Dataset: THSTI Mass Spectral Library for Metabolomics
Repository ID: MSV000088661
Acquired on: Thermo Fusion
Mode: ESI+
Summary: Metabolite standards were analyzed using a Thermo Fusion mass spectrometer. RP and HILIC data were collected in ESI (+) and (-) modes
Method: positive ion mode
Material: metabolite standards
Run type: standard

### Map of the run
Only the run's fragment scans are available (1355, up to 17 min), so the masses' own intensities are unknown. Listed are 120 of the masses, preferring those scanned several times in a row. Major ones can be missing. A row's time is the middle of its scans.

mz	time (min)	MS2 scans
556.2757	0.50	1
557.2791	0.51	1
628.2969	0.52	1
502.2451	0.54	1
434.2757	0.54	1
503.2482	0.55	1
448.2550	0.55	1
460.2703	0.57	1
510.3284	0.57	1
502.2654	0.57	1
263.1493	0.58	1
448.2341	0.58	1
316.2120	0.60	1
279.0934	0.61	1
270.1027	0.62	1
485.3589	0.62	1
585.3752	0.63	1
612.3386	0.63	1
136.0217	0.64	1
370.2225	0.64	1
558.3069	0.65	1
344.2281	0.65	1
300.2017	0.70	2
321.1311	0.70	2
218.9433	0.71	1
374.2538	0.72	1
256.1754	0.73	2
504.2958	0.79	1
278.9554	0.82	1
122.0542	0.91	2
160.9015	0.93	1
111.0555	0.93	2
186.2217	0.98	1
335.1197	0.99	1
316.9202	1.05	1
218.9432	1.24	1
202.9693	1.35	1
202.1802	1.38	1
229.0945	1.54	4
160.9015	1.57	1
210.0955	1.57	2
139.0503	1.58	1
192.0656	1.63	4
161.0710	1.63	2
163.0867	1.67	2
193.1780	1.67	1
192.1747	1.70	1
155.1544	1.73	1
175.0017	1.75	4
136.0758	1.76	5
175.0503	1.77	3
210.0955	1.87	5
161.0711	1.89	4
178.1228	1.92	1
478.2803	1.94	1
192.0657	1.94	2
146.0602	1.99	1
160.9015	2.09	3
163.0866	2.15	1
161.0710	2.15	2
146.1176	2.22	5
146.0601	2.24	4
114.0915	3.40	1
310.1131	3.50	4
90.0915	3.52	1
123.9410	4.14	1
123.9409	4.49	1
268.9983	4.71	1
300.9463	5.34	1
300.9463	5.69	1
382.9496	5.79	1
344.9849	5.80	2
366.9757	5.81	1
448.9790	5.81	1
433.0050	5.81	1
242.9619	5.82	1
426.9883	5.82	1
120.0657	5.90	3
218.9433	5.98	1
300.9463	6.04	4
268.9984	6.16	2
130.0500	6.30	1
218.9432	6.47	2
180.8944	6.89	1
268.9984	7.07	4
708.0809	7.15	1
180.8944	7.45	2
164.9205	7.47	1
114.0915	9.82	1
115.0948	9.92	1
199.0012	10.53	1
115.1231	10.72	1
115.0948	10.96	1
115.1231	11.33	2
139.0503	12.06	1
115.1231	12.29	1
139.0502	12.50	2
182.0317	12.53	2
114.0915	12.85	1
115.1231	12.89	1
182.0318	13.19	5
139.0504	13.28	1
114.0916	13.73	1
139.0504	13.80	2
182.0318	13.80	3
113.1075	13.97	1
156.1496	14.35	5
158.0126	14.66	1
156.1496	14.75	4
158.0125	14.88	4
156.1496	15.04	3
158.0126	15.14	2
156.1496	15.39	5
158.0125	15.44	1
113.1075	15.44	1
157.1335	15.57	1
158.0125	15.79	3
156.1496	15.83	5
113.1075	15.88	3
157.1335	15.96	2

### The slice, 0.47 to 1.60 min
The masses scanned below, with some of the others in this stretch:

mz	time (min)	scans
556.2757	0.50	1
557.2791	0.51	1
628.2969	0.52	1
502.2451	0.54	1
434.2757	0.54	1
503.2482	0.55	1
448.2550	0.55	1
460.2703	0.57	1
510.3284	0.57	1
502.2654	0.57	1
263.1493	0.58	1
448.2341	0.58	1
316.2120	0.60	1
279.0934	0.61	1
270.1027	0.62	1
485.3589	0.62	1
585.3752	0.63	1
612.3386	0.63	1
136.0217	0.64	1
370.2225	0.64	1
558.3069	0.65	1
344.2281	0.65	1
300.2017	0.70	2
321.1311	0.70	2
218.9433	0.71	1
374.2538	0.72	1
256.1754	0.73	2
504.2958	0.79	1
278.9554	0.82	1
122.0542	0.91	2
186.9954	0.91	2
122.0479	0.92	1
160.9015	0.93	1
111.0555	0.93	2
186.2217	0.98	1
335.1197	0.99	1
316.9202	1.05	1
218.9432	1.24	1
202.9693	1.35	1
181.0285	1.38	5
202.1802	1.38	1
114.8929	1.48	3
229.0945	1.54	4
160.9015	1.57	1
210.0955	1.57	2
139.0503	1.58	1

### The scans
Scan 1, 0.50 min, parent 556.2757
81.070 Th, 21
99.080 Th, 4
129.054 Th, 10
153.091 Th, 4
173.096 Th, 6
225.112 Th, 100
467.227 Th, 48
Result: Ion C27H42NO11+, likely [M+NH4]+ of C27H38O11; structure open. (p = 0.83). Class: Carboxylic acids and derivatives.
Peak assignments: 81.070 = C6H9+ | 99.080 = C6H11O+ | 129.054 = C6H9O3+ | 153.091 = C9H13O2+ | 173.096 = C12H13O+ | 225.112 = C12H17O4+ | 467.227 = C24H35O9+ (loss of C3H7NO2)
Ranked candidates for C27H38O11 [M+NH4]+: C=CC(=O)OCC(CC)(COCCC(=O)OCC(CC)(COC(=O)C=C)COC(=O)C=C)COC(=O)C=C, p=0.46 | C=CC(=O)OCCC(=O)OCC(CC)(COCC(CC)(COC(=O)C=C)COC(=O)C=C)COC(=O)C=C (in silico), p=0.04 | none of these, p=0.50

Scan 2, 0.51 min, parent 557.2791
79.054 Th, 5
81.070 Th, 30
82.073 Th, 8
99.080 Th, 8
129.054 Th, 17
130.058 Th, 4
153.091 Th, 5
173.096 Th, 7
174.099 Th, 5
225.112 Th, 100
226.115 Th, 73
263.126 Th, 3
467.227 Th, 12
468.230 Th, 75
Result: Ion C27H42NO11+, likely [M+NH4]+ of C27H38O11; structure open. (p = 0.78) Class: Carboxylic acids and derivatives. The selected precursor is its M+1 isotope peak.

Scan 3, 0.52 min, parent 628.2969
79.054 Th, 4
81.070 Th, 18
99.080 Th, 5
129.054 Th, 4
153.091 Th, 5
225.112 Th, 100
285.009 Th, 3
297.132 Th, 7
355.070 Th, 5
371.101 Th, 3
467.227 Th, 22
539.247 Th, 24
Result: Small ions: 99.080 C6H11O+, 81.070 C6H9+.

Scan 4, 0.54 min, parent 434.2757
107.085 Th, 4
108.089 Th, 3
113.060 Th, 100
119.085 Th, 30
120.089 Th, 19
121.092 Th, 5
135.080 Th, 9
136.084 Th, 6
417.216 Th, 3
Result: Best ion formula, uncertain: C21H40NO8+. (p = 0.51).
Peak assignments: 107.085 = C8H11+ | 113.060 = C6H9O2+ | 119.085 = C9H11+ | 135.080 = C9H11O+

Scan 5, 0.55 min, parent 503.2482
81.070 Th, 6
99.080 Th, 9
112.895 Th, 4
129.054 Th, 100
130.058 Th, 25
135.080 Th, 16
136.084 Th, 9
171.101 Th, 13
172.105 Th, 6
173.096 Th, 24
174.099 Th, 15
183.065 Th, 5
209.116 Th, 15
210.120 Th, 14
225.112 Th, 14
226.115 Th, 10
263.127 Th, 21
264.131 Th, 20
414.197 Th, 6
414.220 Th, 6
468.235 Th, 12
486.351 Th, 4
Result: Ion C27H36NO8+, likely [M+NH4]+ of C27H32O8; structure open. The selected precursor is its M+1 isotope peak. (p = 0.75)

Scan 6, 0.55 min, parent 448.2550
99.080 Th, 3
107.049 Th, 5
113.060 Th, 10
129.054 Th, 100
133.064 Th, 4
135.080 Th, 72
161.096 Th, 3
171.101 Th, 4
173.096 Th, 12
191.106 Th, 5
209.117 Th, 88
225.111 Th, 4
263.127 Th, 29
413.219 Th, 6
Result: Small ions: 135.080 C9H11O+, 129.054 C6H9O3+, 113.060 C6H9O2+.

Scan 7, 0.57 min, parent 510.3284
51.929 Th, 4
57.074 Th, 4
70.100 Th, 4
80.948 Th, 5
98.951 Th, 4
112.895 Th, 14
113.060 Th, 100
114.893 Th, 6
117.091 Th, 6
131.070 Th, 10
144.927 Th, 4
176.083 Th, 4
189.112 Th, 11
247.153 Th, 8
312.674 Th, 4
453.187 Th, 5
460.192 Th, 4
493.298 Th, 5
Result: Small ions: 131.070 C6H11O3+, 113.060 C6H9O2+.

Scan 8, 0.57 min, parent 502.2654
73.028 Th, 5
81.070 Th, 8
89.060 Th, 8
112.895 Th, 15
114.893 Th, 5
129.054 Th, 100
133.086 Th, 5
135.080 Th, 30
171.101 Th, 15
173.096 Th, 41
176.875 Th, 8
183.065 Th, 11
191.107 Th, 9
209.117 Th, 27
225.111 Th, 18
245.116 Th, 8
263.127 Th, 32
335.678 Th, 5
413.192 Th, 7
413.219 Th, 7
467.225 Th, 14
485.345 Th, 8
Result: Ion C24H40NO10+, likely [M+NH4]+ of C24H36O10; structure open. This scan alone may not settle the call. (p = 0.86).
Peak assignments: 73.028 = C3H5O2+ | 81.070 = C6H9+ | 89.060 = C4H9O2+ | 129.054 = C6H9O3+ | 133.086 = C6H13O3+ | 135.080 = C9H11O+ | 171.101 = C9H15O3+ | 173.096 = C12H13O+ | 183.065 = C9H11O4+ | 191.107 = C12H15O2+ | 209.117 = C12H17O3+ | 225.111 = C12H17O4+ | 245.116 = C15H17O3+

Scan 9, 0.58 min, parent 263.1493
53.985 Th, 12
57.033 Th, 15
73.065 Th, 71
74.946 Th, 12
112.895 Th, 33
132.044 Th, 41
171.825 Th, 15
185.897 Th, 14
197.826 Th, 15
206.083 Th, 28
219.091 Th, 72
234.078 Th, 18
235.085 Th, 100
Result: Best ion formula, uncertain: C12H23O6+.

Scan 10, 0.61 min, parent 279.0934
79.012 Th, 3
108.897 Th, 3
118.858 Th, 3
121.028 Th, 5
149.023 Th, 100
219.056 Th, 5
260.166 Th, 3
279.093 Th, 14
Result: Small ions: 121.028 C7H5O2+.

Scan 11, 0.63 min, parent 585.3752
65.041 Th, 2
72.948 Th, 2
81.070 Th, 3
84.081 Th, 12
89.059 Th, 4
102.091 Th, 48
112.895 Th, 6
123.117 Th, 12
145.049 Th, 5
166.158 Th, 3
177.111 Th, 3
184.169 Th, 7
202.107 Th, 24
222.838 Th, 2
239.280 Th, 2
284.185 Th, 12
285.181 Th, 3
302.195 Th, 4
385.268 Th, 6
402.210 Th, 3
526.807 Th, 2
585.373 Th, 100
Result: Best ion formula, uncertain: C30H53N2O9+. (p = 0.69).
Peak assignments: 81.070 = C6H9+ | 84.081 = C5H10N+ | 89.059 = C4H9O2+ | 102.091 = C5H12NO+ | 123.117 = C9H15+ | 145.049 = C6H9O4+ | 184.169 = C11H22NO+ | 202.107 = C9H16NO4+ | 285.181 = C14H25N2O4+ | 302.195 = C15H28NO5+ | 585.373 = C30H53N2O9+ precursor
Ranked candidates for C30H52N2O9 [M+H]+: CC1(C)CC(OC(=O)CCC(=O)OC2CC(C)(C)N(CCOC(=O)CCC(=O)O)C(C)(C)C2)CC(C)(C)N1CCO (in silico), p=0.10 | none of these, p=0.90

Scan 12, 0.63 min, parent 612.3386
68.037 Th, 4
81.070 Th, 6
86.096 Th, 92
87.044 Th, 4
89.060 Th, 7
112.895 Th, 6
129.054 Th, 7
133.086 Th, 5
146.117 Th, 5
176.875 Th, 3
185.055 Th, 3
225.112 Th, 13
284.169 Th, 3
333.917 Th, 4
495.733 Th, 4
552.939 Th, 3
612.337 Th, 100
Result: Small ions: 89.060 C4H9O2+, 86.096 C5H12N+, 81.070 C6H9+.

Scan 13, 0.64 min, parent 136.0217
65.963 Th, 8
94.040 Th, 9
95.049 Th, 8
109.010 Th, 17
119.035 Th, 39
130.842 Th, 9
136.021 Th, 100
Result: Best ion formula, uncertain: C7H6NS+.

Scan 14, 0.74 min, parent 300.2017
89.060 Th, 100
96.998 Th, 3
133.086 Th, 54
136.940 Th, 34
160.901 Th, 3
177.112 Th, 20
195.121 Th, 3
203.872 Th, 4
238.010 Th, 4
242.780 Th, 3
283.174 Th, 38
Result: Tentatively Hexaethylene glycol, OCCOCCOCCOCCOCCOCCO (C12H26O7, [M+NH4]+). The call may need more than this one scan. (p = 0.59).
Peak assignments: 89.060 = C4H9O2+ | 133.086 = C6H13O3+
Ranked candidates for C12H26O7 [M+NH4]+: Hexaethylene glycol, OCCOCCOCCOCCOCCOCCO, p=0.59 | none of these, p=0.41

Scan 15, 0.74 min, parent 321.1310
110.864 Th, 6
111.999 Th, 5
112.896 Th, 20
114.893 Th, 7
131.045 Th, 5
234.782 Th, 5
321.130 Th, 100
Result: Elutes with scan 14, and the two masses fit one molecule, C12H26O7, as [M+NH4]+ there and [M+K]+ here. So this ion is probably C12H26KO7+.

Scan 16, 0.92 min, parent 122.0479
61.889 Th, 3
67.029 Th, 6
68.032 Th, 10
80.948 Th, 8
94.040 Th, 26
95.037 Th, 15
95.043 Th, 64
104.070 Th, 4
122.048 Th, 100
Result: Neutral losses: HCN to 95.037. Small ions: 94.040 C4H4N3+, 67.029 C3H3N2+.

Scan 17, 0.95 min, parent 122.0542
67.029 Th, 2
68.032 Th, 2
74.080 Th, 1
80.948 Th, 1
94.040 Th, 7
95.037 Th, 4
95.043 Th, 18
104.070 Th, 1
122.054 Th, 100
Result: Neutral losses: HCN to 95.043.

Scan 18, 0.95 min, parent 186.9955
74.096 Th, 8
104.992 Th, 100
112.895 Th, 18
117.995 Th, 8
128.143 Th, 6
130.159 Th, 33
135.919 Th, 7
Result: Not annotated.

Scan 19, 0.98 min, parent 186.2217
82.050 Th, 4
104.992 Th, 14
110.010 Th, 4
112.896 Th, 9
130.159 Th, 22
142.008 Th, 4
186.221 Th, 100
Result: The ion is C12H28N+.

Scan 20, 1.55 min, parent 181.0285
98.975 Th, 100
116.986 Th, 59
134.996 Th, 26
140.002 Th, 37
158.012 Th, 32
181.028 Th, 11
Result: Reads as calcium adduct ion (CaC6H9N2O2+). (p = 0.89)

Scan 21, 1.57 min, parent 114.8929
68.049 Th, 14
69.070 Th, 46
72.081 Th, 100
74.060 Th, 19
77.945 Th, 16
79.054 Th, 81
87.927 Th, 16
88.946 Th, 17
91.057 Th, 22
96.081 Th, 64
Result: Unknown.

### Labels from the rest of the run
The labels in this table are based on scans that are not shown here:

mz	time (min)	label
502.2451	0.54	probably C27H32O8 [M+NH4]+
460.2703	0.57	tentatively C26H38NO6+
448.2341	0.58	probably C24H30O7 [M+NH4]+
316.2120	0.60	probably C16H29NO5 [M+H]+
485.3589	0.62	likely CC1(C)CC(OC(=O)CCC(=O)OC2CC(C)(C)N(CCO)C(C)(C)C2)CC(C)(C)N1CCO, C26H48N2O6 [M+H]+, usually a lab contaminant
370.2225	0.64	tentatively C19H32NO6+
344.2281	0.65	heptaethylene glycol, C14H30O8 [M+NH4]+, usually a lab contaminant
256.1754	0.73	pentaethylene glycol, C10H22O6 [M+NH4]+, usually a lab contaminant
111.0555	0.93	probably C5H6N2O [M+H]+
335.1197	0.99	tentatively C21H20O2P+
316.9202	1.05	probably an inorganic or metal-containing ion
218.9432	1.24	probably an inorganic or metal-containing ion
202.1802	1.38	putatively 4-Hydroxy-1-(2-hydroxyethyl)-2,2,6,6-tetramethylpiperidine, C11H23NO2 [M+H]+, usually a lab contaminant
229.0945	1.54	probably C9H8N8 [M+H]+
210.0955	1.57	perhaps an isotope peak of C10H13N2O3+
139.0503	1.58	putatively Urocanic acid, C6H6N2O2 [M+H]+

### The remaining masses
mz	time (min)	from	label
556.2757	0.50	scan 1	probably C27H38O11 [M+NH4]+
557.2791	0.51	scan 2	perhaps an isotope peak of C27H42NO11+
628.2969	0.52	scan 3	no label
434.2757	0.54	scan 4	tentatively C21H40NO8+
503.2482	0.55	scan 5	perhaps an isotope peak of C27H36NO8+
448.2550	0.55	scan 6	no label
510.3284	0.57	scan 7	no label
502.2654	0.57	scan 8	probably C24H36O10 [M+NH4]+
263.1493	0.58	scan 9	tentatively C12H23O6+
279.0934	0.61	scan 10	no label
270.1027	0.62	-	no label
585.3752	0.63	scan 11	tentatively C30H53N2O9+
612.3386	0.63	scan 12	no label
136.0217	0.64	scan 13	tentatively C7H6NS+
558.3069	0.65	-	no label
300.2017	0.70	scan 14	tentatively Hexaethylene glycol, C12H26O7 [M+NH4]+, usually a lab contaminant
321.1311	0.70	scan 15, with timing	probably [M+K]+ of the molecule that gives 300.2017 (tentatively Hexaethylene glycol), usually a lab contaminant
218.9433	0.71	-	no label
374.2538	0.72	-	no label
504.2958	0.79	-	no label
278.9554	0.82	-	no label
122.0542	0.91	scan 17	no label
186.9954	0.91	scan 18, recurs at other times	no label (perhaps background, or a peak's tail)
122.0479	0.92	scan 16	no label
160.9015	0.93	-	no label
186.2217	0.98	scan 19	probably C12H28N+
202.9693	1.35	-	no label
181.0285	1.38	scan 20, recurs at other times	probably a calcium adduct ion (perhaps background, or a peak's tail)
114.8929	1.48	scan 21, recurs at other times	no label (perhaps background, or a peak's tail)
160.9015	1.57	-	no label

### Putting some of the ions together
- At 0.70 min, 2 masses probably come from one molecule, tentatively Hexaethylene glycol (C12H26O7), usually a lab contaminant: 300.2017 [M+NH4]+ and 321.1311 [M+K]+.